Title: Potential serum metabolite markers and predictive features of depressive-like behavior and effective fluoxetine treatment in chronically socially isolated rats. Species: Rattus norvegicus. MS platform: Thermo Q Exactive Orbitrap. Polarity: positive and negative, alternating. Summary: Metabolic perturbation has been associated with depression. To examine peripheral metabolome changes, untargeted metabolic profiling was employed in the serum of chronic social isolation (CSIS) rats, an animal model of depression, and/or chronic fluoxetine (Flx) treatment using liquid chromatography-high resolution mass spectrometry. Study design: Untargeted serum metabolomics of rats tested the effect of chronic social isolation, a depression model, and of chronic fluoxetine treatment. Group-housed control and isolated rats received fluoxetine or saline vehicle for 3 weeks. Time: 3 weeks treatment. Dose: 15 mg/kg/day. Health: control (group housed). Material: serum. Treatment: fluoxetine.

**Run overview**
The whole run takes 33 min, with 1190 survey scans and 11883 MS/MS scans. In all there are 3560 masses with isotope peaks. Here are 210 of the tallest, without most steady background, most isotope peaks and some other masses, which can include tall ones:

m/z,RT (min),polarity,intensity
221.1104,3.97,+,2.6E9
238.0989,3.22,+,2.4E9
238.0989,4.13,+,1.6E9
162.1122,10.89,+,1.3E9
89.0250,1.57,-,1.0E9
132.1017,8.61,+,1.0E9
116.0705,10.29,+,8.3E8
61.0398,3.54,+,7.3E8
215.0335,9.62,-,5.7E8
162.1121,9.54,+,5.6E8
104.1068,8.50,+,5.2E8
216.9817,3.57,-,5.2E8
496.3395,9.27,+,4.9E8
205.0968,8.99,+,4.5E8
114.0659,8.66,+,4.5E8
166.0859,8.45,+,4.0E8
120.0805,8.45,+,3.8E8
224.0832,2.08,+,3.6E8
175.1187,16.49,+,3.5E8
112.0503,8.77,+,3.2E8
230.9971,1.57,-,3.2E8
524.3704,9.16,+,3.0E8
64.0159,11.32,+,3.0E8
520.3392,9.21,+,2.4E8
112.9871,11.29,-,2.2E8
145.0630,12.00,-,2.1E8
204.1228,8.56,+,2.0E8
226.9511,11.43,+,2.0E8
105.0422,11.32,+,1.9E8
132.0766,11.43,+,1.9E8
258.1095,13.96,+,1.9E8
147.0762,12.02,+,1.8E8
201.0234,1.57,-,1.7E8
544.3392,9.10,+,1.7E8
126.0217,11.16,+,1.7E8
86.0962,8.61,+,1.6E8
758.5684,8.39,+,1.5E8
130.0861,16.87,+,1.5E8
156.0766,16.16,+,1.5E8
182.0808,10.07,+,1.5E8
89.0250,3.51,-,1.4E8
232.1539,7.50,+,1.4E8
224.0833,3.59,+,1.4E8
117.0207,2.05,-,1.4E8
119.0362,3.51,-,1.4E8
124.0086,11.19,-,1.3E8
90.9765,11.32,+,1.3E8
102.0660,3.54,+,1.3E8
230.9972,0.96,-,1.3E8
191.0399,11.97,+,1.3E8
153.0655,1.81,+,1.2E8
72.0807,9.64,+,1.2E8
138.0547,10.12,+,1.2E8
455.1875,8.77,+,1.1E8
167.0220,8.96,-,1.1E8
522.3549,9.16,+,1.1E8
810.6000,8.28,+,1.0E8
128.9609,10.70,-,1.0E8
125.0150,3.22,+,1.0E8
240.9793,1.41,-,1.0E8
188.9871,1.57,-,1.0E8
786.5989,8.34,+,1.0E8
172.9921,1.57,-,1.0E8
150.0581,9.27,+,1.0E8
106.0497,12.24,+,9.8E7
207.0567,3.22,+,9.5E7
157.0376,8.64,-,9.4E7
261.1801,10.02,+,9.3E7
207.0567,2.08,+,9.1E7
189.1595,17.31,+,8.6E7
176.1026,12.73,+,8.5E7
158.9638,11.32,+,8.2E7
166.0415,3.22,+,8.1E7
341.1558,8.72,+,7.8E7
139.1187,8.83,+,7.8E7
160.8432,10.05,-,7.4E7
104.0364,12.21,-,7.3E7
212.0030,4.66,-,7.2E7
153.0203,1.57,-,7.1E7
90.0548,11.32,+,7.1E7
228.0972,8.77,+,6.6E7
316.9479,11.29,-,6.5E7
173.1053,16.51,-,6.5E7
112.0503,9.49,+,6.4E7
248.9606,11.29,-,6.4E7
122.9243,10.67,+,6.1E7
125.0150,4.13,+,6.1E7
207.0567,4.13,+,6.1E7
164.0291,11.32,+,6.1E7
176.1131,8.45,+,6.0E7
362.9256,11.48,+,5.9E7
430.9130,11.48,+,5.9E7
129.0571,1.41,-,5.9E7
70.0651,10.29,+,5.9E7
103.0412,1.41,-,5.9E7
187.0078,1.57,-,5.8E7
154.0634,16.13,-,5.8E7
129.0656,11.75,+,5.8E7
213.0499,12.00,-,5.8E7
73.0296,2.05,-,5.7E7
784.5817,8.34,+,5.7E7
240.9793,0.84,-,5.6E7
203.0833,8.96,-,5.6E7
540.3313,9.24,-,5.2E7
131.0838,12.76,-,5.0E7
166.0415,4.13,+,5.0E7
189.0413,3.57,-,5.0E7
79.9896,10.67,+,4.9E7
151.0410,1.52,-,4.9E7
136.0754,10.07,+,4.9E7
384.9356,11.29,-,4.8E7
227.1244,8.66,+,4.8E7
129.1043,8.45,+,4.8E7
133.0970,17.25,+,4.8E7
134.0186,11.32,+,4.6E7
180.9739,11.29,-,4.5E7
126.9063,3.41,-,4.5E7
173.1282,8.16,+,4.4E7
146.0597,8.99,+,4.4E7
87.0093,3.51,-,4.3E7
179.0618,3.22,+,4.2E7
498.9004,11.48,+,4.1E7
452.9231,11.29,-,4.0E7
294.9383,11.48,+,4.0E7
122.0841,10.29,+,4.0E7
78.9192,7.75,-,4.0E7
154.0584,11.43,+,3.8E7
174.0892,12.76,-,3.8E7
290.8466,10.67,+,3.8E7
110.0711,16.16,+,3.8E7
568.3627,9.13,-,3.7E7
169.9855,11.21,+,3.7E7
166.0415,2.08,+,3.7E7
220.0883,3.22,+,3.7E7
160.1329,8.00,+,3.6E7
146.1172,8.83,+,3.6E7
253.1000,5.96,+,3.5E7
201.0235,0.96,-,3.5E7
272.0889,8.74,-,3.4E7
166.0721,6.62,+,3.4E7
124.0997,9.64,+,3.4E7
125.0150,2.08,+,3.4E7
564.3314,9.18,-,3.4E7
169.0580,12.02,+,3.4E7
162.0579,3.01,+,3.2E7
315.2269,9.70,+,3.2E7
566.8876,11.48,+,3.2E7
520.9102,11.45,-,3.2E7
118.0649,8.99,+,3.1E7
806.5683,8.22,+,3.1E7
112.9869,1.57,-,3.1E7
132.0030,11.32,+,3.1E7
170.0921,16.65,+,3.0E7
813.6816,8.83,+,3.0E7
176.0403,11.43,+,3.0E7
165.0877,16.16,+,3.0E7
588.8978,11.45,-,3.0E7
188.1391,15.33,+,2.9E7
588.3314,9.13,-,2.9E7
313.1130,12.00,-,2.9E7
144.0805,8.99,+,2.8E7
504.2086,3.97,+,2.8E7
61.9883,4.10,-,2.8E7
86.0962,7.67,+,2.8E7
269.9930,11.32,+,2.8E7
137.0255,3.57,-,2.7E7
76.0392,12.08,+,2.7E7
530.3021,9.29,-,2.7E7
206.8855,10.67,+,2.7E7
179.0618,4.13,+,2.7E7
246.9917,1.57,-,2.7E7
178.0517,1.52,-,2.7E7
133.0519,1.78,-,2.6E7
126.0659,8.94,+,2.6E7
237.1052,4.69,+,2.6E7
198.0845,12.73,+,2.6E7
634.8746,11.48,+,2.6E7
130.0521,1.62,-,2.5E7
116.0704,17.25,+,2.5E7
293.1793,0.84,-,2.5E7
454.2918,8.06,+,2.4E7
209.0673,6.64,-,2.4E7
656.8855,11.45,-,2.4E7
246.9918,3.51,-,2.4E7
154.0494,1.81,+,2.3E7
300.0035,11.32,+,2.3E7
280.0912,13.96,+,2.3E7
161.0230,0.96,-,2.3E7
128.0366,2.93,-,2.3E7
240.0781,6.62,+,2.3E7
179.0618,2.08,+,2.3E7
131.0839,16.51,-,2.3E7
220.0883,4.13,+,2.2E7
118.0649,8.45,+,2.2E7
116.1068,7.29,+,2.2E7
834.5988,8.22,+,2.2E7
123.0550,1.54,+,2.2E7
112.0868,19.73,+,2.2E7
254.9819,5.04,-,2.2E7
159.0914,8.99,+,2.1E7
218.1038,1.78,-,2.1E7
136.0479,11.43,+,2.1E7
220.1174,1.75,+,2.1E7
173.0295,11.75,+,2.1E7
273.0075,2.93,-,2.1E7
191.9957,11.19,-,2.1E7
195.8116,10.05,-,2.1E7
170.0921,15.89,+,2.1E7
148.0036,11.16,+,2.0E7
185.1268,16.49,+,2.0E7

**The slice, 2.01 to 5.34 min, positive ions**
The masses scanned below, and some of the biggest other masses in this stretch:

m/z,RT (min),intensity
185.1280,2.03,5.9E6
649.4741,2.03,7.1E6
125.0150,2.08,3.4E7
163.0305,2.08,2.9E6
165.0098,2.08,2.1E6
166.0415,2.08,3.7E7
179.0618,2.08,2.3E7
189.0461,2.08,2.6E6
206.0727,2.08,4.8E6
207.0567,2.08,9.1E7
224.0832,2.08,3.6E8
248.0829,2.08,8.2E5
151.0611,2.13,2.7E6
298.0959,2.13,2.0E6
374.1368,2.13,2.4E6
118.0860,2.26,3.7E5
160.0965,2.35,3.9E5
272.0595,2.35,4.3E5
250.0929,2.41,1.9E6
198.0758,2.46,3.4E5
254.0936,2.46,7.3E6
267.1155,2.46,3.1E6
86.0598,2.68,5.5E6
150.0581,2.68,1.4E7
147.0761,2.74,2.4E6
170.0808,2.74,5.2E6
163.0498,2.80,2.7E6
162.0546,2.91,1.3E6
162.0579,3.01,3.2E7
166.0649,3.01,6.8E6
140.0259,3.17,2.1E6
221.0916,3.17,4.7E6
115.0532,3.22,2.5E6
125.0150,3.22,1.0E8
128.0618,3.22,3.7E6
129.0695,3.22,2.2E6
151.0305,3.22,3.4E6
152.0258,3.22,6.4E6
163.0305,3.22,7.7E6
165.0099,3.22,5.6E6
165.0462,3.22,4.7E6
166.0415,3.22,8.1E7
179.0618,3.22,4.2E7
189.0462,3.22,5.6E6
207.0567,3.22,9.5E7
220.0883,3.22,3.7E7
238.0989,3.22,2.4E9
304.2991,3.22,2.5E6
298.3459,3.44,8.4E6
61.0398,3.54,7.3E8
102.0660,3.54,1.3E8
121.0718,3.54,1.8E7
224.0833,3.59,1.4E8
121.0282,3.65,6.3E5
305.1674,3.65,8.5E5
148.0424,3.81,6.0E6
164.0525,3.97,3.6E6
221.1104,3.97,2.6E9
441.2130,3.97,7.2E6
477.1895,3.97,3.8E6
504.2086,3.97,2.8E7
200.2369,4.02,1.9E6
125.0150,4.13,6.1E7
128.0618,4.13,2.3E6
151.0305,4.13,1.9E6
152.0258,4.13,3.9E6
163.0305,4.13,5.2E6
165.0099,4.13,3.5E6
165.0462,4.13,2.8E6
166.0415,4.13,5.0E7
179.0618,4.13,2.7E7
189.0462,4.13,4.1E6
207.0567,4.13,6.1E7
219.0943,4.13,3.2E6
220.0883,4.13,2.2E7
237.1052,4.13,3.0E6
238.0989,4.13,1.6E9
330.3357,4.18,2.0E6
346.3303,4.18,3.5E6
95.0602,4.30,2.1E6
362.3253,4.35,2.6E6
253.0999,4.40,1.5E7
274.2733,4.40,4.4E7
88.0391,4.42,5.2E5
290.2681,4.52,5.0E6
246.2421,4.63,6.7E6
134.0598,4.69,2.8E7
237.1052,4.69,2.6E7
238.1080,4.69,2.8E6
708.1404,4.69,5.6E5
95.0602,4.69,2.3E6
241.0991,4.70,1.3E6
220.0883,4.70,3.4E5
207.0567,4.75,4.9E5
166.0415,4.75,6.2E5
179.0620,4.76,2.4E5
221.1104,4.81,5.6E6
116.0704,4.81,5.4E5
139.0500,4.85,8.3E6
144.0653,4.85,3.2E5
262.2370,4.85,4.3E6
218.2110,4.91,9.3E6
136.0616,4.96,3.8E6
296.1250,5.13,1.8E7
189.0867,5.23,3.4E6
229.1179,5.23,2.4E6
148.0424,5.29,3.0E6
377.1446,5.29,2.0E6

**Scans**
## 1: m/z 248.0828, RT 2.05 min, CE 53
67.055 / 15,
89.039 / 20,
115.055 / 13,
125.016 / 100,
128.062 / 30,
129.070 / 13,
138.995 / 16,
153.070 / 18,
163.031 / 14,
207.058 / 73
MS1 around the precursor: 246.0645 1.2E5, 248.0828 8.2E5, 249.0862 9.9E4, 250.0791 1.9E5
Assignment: Tentative composition C14H15ClNO+. Another ion of the same compound would help confirm this. Confidence 0.89.

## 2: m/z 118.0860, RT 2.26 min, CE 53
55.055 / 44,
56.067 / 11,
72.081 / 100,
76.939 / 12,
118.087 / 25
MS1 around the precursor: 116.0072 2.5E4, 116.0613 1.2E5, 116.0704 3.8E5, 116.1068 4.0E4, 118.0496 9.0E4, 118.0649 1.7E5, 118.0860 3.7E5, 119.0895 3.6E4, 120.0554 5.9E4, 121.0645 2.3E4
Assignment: Assigned product ions: 72.081 C4H10N+, 55.055 C4H7+. Composition C5H12NO2+; not identified further. Confidence 1.00. Likely class: Carboxylic acids and derivatives.

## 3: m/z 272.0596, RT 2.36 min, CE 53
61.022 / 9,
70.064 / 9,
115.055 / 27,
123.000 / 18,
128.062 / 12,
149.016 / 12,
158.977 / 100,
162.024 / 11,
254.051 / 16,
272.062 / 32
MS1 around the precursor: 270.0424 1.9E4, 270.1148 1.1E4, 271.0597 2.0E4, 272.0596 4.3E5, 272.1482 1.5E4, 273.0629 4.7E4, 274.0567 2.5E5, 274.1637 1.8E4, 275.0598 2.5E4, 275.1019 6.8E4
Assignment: Fragments: 254.051 C13H14Cl2N+, 158.977 C7H5Cl2+, 123.000 C7H4Cl+, 115.055 C9H7+. Likely formula C13H15Cl2NO ([M+H]+, ion C13H16Cl2NO+). Confidence 0.77.
Candidates for C13H15Cl2NO [M+H]+, with the chance of each:
  CNC1(c2cccc(Cl)c2Cl)CCCCC1=O (in silico) (9%)
  CNC1(c2ccc(Cl)c(Cl)c2)CCCCC1=O (in silico) (5%)
  something else (86%)

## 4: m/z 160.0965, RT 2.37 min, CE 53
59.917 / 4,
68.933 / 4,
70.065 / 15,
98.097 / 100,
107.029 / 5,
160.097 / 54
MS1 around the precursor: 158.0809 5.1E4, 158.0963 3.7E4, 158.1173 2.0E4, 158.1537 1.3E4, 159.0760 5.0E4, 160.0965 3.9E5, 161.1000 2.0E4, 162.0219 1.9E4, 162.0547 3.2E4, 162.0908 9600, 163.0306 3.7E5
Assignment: Composition C7H14NO3+; not identified further. Confidence 0.98.

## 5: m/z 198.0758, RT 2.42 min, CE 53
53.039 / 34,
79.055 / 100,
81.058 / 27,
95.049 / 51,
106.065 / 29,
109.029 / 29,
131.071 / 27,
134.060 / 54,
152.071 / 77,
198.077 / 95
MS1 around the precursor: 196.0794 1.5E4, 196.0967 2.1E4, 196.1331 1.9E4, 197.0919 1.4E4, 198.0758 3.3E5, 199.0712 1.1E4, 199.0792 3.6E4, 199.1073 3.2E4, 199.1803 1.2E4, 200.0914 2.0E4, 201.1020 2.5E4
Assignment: Fragments: 152.071 C8H10NO2+, 79.055 C6H7+. Likely formula C9H11NO4 ([M+H]+, ion C9H12NO4+). Confidence 0.77.
Candidates for C9H11NO4 [M+H]+, with the chance of each:
  dopa, NC(Cc1ccc(O)c(O)c1)C(=O)O (7%)
  2-(4-hydroxy-3,5-dimethyl-6-oxo-1H-pyridin-2-yl)acetic acid, Cc1c(O)nc(CC(=O)O)c(C)c1O (5%)
  CC=C1C=C(C(=O)O)NC(C(=O)O)C1 (in silico) (4%)
  something else (84%)

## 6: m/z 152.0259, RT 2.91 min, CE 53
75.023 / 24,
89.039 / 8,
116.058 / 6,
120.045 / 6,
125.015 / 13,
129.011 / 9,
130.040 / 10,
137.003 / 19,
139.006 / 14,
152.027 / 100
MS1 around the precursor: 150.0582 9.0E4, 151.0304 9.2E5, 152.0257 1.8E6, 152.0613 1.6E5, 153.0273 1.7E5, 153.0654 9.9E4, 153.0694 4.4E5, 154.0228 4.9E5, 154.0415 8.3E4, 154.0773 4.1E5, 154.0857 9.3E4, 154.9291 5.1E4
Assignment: Losses from the precursor: HCN to 125.015.

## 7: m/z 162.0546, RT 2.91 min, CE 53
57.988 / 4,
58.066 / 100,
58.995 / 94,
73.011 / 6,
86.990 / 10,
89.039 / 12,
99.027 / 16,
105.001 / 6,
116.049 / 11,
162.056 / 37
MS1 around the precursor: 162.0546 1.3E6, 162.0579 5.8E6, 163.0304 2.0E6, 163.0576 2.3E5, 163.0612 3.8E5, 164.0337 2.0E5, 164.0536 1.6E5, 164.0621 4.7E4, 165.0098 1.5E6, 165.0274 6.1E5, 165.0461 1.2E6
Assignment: Tentative composition C9H8NO2+. This spectrum alone may not be enough to confirm it. The spectrum may be mixed.

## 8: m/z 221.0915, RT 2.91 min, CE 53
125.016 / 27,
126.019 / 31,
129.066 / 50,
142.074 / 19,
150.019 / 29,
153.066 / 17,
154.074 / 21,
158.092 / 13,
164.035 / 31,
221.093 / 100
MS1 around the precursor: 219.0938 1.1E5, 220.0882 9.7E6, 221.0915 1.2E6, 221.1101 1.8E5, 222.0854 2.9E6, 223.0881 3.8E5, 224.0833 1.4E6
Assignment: Composition C13H15ClN+; not identified further. What was isolated is the M+1 isotope of that ion.

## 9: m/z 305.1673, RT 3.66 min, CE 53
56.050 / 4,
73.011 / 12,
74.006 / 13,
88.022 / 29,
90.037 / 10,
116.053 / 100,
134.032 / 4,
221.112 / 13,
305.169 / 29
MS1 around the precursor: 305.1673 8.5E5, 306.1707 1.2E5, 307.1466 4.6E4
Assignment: Tentative formulas, best first: C17H25N2OS+, score 0.52. The first would be C17H24N2OS as [M+H]+. If C17H25N2OS+: assigned ions: 221.112 C12H17N2S+, 116.053 C5H10NS+, 90.037 C3H8NS+, 88.022 C3H6NS+, 74.006 C2H4NS+, 73.011 C3H5S+.

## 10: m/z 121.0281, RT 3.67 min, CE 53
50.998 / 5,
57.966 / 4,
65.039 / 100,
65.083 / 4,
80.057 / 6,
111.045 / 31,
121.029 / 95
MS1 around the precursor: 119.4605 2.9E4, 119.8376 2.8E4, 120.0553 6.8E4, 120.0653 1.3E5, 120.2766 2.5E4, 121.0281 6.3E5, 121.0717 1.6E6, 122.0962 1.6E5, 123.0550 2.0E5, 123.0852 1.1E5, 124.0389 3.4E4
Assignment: Composition C7H5O2+; not identified further. Confidence 0.91.
Candidates for C7H4O2 [M+H]+, with the chance of each:
  8-oxabicyclo[3.2.1]octa-1(7),3,5-trien-2-one, O=c1ccc2ccc1o2 (11%)
  cyclopenta[b]furan-2-one, O=C1C=C2C=CC=C2O1 (6%)
  something else (83%)

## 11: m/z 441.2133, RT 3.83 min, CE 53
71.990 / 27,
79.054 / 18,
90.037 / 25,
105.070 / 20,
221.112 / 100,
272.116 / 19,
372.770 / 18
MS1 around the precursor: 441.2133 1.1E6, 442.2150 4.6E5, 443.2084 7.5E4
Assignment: Composition C24H33N4S2+; not identified further. Confidence 0.96. Likely class: Benzene and substituted derivatives.

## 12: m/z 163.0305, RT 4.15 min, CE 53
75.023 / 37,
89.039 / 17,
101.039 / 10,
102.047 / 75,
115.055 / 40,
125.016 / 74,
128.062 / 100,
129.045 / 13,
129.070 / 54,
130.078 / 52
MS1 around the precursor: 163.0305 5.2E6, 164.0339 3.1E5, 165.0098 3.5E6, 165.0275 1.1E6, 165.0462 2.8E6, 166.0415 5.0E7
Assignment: Likely formula C10H7Cl ([M+H]+, ion C10H8Cl+). This scan alone may not settle the call. Confidence 0.92.

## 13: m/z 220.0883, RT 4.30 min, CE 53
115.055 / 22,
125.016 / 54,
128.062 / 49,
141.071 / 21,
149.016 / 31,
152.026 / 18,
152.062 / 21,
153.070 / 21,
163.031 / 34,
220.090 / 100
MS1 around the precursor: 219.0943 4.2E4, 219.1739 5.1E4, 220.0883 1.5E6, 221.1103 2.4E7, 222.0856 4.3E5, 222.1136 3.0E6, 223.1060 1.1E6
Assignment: Fragment formulas: 163.031 C10H8Cl+, 125.016 C7H6Cl+. Composition C13H15ClN+; not identified further. Confidence 0.98. Likely class: Benzene and substituted derivatives.

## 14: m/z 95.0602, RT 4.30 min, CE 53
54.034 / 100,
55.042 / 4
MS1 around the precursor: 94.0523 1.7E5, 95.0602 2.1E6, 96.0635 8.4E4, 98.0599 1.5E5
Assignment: Composition C5H7N2+; not identified further. Confidence 1.00.

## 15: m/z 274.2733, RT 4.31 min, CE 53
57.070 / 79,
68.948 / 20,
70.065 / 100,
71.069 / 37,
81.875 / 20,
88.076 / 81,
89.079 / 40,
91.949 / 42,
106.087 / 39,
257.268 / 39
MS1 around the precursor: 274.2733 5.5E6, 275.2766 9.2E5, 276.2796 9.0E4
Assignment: Composition C16H36NO2+; not identified further. Confidence 1.00.

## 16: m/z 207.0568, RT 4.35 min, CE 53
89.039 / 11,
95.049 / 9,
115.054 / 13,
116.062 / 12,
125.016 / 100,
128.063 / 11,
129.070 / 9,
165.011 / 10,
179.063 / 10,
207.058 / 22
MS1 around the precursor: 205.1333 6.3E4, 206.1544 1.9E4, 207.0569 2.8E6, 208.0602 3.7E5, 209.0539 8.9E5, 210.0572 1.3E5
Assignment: Assigned ions: 179.063 C11H12Cl+, 125.016 C7H6Cl+, 115.054 C9H7+, 89.039 C7H5+. Composition C12H12ClO+; not identified further. Confidence 0.99.

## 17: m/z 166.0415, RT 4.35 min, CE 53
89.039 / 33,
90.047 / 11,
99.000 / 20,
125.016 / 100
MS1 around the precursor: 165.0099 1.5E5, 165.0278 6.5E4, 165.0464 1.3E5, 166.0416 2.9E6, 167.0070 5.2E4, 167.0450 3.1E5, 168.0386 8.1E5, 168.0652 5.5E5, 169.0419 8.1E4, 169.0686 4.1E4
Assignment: Fragment formulas: 125.016 C7H6Cl+, 89.039 C7H5+. Composition C9H9ClN+; not identified further. Confidence 0.99. Likely class: Benzene and substituted derivatives.

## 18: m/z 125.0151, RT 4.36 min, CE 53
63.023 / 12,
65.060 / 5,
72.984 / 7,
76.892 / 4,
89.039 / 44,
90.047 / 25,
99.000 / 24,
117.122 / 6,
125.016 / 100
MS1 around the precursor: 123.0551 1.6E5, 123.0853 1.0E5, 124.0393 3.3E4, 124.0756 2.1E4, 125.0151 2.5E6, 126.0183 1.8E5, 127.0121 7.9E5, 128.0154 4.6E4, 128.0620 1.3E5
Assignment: Comes out with scan 16, whose fragments include this mass, so it may be a piece broken off in the ion source. Without that clue: Assigned ions: 99.000 C5H4Cl+, 89.039 C7H5+. Composition C7H6Cl+; not identified further. Confidence 0.99.

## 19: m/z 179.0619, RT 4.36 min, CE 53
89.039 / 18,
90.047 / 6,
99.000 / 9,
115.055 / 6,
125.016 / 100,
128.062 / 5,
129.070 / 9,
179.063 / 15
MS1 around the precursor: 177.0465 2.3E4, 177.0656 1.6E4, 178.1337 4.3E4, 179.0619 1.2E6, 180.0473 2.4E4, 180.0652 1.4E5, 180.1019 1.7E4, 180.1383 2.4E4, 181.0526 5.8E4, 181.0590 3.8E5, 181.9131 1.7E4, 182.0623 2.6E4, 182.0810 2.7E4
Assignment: Comes out with scan 16, whose fragments include this mass, so it may be a piece broken off in the ion source. Going by this scan only: Fragments: 129.070 C10H9+, 125.016 C7H6Cl+, 99.000 C5H4Cl+, 89.039 C7H5+. Composition C11H12Cl+; not identified further. Confidence 0.99. Likely class: Benzene and substituted derivatives.

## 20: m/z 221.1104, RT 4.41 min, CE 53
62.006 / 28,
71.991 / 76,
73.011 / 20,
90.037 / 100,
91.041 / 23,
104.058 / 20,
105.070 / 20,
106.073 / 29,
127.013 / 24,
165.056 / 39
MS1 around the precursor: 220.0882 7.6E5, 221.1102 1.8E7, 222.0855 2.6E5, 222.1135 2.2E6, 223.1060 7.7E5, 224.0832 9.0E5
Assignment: Fragments: 90.037 C3H8NS+, 71.991 C2H2NS+. Best structure, with high confidence: Xylazine, Cc1cccc(C)c1NC1=NCCCS1 (C12H16N2S, [M+H]+). Confidence 0.92. Likely class: Benzene and substituted derivatives.
Candidates for C12H16N2S [M+H]+, with the chance of each:
  Xylazine, Cc1cccc(C)c1NC1=NCCCS1 (92%)
  something else (8%)

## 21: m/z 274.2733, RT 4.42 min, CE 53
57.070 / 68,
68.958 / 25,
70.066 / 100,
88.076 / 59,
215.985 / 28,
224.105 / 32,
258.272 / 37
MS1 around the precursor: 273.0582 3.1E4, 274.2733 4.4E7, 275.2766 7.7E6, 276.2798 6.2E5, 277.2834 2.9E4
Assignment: Assigned ions: 88.076 C4H10NO+, 70.066 C4H8N+, 57.070 C4H9+. Composition C16H36NO2+; not identified further. Confidence 0.99.
Candidates, with the chance of each:
  Lauryldiethanolamine, CCCCCCCCCCCCN(CCO)CCO as [M+H]+ (32%)
  2-[2-ethyldecyl(2-hydroxyethyl)amino]ethanol, CCCCCCCCC(CC)CN(CCO)CCO as [M+H]+ (5%)
  Palmitic acid, CCCCCCCCCCCCCCCC(=O)O as [M+NH4]+ (4%)
  something else (59%)

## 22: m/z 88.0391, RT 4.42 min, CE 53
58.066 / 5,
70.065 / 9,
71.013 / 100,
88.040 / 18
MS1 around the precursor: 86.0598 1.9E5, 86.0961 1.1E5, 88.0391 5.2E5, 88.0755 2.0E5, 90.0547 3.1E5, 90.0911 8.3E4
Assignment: Composition C3H6NO2+; not identified further. Confidence 1.00.

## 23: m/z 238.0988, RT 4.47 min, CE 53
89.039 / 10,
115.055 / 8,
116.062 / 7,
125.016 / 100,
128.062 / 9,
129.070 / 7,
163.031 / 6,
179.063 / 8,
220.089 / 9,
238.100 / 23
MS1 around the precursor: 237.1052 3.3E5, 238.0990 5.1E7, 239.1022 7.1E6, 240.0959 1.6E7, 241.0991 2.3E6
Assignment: Diagnostic: 125.016 chlorobenzyl. C13H16ClNO, seen as [M+H]+. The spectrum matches Ketamine, CNC1(c2ccccc2Cl)CCCCC1=O (MSI level 2). Class: Benzene and substituted derivatives.

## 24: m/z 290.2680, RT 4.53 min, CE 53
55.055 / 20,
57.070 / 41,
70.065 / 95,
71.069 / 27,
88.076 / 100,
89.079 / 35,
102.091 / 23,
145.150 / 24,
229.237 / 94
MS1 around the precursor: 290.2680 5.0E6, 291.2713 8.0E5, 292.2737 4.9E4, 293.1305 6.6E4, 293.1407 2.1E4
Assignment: Peaks explained: 57.070 C4H9+, 55.055 C4H7+. Tentative composition C16H36NO3+. Confidence 0.50.

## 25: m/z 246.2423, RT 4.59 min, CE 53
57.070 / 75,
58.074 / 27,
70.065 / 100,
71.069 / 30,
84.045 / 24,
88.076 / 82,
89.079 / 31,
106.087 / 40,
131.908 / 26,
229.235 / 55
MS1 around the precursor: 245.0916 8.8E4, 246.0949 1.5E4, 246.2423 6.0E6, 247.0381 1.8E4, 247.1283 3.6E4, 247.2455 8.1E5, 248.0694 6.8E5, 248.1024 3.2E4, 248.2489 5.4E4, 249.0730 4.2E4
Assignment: Peaks explained: 106.087 C4H12NO2+, 88.076 C4H10NO+, 70.065 C4H8N+, 57.070 C4H9+. Composition C14H32NO2+; not identified further. Confidence 1.00.

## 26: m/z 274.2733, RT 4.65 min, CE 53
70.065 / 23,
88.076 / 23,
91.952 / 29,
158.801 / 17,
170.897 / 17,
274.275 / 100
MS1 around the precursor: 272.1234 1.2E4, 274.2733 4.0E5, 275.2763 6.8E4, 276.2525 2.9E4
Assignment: Assigned product ions: 88.076 C4H10NO+, 70.065 C4H8N+. Tentative composition C16H36NO2+.

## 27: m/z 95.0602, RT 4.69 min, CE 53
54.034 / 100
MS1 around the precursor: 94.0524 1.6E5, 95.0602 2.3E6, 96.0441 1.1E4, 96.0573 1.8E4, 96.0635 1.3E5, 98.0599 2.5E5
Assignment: Composition C5H7N2+; not identified further. May be an in-source fragment. Confidence 0.97.

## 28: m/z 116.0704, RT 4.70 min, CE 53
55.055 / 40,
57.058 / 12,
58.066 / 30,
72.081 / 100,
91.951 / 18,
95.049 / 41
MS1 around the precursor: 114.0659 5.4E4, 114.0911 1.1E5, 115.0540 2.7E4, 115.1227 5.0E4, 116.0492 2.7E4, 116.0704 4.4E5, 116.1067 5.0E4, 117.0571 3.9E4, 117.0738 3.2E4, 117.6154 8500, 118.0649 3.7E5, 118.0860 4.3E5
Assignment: Assigned ions: 72.081 C4H10N+, 58.066 C3H8N+, 55.055 C4H7+. Composition C5H10NO2+; not identified further. May be an in-source fragment. Confidence 0.98.

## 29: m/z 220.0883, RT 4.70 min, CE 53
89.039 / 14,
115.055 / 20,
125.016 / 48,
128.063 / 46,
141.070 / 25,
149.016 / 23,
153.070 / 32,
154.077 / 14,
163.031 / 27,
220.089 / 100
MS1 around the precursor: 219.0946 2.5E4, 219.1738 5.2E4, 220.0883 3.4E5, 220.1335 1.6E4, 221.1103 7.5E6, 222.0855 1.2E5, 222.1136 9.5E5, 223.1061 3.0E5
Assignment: Fragment formulas: 163.031 C10H8Cl+, 141.070 C11H9+, 125.016 C7H6Cl+. Composition C13H15ClN+; not identified further. Confidence 1.00. Likely class: Benzene and substituted derivatives.

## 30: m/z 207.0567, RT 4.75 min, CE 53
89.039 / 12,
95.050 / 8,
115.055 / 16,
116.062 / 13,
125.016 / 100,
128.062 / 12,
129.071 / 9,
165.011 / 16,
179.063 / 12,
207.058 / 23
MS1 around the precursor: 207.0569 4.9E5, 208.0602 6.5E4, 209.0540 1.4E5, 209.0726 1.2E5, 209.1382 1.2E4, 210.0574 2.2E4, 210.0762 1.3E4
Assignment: Peaks explained: 125.016 C7H6Cl+, 115.055 C9H7+. Composition C12H12ClO+; not identified further. Confidence 0.99.

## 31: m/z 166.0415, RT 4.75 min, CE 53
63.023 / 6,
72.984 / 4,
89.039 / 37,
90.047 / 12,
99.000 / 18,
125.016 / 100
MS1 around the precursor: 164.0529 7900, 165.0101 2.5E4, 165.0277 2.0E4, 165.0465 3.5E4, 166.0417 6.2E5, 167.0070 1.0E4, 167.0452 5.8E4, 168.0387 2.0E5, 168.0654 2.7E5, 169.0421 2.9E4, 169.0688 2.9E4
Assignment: Peaks explained: 125.016 C7H6Cl+, 99.000 C5H4Cl+, 89.039 C7H5+. Composition C9H9ClN+; not identified further. Confidence 0.99. Likely class: Benzene and substituted derivatives.

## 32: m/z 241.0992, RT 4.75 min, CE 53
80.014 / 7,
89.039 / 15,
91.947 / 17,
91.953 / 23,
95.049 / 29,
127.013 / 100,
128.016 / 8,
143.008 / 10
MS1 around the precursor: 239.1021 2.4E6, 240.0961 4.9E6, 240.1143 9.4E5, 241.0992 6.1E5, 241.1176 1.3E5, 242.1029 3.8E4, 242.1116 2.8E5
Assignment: No confident match or formula.

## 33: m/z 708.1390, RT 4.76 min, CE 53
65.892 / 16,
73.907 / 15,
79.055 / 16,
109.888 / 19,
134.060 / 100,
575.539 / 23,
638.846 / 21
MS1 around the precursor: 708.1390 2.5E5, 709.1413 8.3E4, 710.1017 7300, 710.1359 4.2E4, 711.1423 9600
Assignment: Tentative formulas, best first: C30H30NO19+, score 0.29.

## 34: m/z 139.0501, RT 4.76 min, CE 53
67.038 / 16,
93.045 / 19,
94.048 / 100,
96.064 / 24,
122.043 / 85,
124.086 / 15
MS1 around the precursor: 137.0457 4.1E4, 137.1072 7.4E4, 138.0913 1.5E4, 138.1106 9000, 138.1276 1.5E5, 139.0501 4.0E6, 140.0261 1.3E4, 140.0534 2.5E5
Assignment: Likely formula C6H6N2O2 ([M+H]+, ion C6H7N2O2+). Some main peaks are unassigned, so the spectrum may be mixed.

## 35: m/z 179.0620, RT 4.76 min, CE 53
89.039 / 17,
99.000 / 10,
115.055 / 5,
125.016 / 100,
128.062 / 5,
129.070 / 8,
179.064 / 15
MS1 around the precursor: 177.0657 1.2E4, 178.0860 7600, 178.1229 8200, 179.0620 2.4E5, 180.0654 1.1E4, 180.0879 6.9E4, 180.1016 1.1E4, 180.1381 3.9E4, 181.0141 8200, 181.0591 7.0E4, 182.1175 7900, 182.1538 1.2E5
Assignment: Fragments: 129.070 C10H9+, 125.016 C7H6Cl+, 99.000 C5H4Cl+, 89.039 C7H5+. Composition C11H12Cl+; not identified further. Confidence 0.99. Likely class: Benzene and substituted derivatives.

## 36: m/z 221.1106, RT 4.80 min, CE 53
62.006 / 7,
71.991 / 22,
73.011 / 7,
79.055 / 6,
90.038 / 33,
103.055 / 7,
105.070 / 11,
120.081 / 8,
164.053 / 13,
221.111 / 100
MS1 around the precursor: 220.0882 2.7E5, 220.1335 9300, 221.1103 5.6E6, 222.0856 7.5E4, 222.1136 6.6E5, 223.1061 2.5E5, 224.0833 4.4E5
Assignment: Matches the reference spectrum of Xylazine. Formula C12H16N2S, ion [M+H]+, structure Cc1cccc(C)c1NC1=NCCCS1. Class: Benzene and substituted derivatives.

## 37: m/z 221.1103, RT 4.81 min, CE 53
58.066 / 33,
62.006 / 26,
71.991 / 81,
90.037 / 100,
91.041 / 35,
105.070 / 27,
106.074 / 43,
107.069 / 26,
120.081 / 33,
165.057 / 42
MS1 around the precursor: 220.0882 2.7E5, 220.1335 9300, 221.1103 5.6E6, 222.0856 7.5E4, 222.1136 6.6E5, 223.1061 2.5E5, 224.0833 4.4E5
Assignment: Assigned ions: 120.081 C8H10N+, 105.070 C8H9+, 90.037 C3H8NS+, 71.991 C2H2NS+, 62.006 CH4NS+, 58.066 C3H8N+. Likely Xylazine, Cc1cccc(C)c1NC1=NCCCS1 (C12H16N2S, [M+H]+). Confidence 0.87. Likely class: Benzene and substituted derivatives.
Candidates for C12H16N2S [M+H]+, with the chance of each:
  Xylazine, Cc1cccc(C)c1NC1=NCCCS1 (87%)
  something else (13%)

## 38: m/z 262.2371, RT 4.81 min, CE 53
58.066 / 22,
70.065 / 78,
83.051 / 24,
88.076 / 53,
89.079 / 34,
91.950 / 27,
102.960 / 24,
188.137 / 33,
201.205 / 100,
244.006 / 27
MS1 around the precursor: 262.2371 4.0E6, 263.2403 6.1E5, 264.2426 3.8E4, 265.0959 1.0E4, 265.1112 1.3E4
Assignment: Tentative composition C14H32NO3+. This scan alone may not settle the call. Some main peaks are unassigned, so the spectrum may be mixed.

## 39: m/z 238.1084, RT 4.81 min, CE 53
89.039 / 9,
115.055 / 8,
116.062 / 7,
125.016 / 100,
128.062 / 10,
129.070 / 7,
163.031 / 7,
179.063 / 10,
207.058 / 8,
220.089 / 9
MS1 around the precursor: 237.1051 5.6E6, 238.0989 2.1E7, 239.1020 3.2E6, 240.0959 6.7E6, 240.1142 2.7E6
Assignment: Composition C12H17N2OS+; not identified further. What was isolated is the M+1 isotope of that ion. The spectrum may be mixed.

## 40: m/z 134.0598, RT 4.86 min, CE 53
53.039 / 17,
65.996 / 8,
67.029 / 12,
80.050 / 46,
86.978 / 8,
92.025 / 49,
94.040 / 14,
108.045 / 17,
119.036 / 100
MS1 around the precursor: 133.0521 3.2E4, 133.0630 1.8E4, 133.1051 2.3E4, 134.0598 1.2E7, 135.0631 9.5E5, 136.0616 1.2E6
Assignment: Assigned ions: 108.045 C6H6NO+, 80.050 C5H6N+, 53.039 C4H5+. Tentative composition C8H8NO+.

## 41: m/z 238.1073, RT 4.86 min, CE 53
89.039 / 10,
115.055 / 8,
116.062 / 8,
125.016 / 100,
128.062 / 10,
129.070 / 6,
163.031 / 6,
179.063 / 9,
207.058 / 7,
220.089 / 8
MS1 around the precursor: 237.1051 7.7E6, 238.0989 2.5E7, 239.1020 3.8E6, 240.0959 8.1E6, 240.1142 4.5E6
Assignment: Unknown. The spectrum may be mixed.

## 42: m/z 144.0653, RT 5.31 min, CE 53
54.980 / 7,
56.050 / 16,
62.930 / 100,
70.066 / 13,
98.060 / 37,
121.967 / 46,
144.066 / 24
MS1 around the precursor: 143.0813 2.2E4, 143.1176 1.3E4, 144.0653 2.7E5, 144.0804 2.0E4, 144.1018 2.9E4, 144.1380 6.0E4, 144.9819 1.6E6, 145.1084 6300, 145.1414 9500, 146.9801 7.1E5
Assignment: Assigned ions: 98.060 C5H8NO+, 70.066 C4H8N+, 56.050 C3H6N+. Tentative composition C6H10NO3+. Some main peaks are unassigned, so the spectrum may be mixed.

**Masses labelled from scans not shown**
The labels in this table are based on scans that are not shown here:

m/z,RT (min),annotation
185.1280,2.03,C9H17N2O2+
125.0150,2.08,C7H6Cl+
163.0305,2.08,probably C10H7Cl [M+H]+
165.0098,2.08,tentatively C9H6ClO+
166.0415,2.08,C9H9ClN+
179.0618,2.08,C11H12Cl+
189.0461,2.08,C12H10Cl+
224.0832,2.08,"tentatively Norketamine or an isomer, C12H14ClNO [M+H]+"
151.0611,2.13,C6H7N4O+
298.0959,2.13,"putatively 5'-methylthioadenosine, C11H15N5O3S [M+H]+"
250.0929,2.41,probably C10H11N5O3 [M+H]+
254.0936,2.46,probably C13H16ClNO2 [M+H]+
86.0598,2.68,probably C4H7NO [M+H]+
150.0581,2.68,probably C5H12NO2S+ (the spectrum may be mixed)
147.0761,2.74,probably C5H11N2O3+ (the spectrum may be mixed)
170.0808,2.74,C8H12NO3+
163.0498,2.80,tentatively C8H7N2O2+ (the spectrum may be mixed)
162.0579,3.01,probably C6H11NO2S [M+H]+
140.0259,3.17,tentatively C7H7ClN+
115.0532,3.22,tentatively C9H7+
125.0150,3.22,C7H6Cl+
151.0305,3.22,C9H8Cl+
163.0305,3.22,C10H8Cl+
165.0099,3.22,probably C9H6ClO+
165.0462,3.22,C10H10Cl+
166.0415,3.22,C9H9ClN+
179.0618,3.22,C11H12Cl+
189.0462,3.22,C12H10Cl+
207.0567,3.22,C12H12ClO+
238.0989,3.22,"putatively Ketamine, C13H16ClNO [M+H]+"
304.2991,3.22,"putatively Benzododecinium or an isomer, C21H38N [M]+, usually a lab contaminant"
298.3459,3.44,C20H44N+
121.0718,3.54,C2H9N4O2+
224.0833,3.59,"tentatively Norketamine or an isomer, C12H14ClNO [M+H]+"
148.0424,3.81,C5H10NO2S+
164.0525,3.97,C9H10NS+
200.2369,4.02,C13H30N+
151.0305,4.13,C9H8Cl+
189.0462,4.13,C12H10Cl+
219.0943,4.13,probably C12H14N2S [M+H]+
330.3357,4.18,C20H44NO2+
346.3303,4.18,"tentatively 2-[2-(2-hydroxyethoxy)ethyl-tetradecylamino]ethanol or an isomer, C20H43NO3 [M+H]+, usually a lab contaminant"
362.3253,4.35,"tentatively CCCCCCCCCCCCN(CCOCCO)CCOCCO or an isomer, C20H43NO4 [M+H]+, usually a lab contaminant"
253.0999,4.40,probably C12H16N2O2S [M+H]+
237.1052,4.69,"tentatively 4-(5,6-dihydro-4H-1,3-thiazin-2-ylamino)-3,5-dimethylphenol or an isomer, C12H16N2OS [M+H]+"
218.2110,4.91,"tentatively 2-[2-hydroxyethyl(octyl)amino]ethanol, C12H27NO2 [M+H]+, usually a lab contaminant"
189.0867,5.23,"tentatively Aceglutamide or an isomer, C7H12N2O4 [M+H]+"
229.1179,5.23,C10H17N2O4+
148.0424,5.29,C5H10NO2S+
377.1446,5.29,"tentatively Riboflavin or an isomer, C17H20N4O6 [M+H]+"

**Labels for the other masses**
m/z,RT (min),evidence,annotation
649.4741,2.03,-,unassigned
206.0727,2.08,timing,probably [M+H-H2O]+ of the molecule that gives 224.0832 (tentatively Norketamine or an isomer)
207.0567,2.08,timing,probably [M+H-NH3]+ of the molecule that gives 224.0832 (tentatively Norketamine or an isomer)
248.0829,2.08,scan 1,tentatively C14H15ClNO+
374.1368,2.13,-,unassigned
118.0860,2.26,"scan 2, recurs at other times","C5H12NO2+ (perhaps background, or a peak's tail)"
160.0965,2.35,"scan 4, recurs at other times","C7H14NO3+ (perhaps background, or a peak's tail)"
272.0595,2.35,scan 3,probably C13H15Cl2NO [M+H]+
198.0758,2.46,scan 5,probably C9H11NO4 [M+H]+
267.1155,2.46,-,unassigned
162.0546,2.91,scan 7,tentatively C9H8NO2+ (the spectrum may be mixed)
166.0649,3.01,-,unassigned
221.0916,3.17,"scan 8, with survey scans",probably an isotope peak of 220.0883
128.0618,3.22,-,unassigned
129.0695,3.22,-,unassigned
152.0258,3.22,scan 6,unassigned
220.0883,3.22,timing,probably [M+H-H2O]+ of the molecule that gives 238.0989 (putatively Ketamine)
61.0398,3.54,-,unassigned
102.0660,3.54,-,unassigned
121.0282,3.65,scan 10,C7H5O2+
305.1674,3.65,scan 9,unassigned
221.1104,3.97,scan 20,"Xylazine, C12H16N2S [M+H]+"
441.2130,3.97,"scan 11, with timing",probably [2M+H]+ of the molecule that gives 221.1104 (Xylazine)
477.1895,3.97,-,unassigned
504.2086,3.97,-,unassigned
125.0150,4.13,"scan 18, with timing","C7H6Cl+, probably an in-source fragment of the molecule that gives 238.0989 (putatively Ketamine)"
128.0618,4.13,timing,probably an in-source fragment of the molecule that gives 163.0305 (C10H7Cl)
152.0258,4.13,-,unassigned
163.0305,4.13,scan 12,probably C10H7Cl [M+H]+
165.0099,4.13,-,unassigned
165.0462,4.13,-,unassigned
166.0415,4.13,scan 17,C9H9ClN+
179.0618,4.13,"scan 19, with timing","C11H12Cl+, probably an in-source fragment of the molecule that gives 207.0567 (C12H12ClO+)"
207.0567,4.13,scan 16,C12H12ClO+
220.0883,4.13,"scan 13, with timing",probably [M+H-H2O]+ of the molecule that gives 238.0989 (putatively Ketamine)
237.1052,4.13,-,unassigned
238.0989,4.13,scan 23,"putatively Ketamine, C13H16ClNO [M+H]+"
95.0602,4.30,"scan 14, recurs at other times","C5H7N2+ (perhaps background, or a peak's tail)"
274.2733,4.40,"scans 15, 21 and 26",C16H36NO2+
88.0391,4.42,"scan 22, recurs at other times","C3H6NO2+ (perhaps background, or a peak's tail)"
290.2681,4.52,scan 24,tentatively C16H36NO3+
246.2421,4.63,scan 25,C14H32NO2+
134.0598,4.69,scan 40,tentatively C8H8NO+
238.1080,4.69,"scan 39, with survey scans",probably an isotope peak of 237.1052
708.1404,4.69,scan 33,unassigned
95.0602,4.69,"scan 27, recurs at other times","C5H7N2+ (perhaps background, or a peak's tail)"
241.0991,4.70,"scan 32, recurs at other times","unassigned (perhaps background, or a peak's tail)"
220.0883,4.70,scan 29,C13H15ClN+
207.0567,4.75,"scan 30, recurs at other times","C12H12ClO+ (perhaps background, or a peak's tail)"
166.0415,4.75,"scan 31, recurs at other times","C9H9ClN+ (perhaps background, or a peak's tail)"
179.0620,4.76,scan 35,C11H12Cl+
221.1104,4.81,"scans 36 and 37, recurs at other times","putatively Xylazine, C12H16N2S [M+H]+ (perhaps background, or a peak's tail)"
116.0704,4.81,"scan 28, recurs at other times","C5H10NO2+ (perhaps background, or a peak's tail)"
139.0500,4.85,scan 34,probably C6H6N2O2 [M+H]+ (the spectrum may be mixed)
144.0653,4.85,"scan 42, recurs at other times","tentatively C6H10NO3+ (the spectrum may be mixed) (perhaps background, or a peak's tail)"
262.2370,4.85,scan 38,tentatively C14H32NO3+ (the spectrum may be mixed)
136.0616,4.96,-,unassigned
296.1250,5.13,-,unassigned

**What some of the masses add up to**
- At 2.08 min, 3 masses probably come from one molecule, tentatively Norketamine or an isomer (C12H14ClNO): 224.0832 [M+H]+, 206.0727 [M+H-H2O]+ and 207.0567 [M+H-NH3]+.
- At 3.22 min, 2 masses probably come from one molecule, putatively Ketamine (C13H16ClNO): 238.0989 [M+H]+ and 220.0883 [M+H-H2O]+.
- At 3.97 min, 2 masses probably come from one molecule, Xylazine (C12H16N2S): 221.1104 [M+H]+ and 441.2130 [2M+H]+.
- At 4.13 min, 3 masses probably come from one molecule, putatively Ketamine (C13H16ClNO): 238.0989 [M+H]+, 220.0883 [M+H-H2O]+ and 125.0150 fragment.
- At 4.13 min, 2 masses probably come from one molecule, C10H7Cl: 163.0305 [M+H]+ and 128.0618 fragment.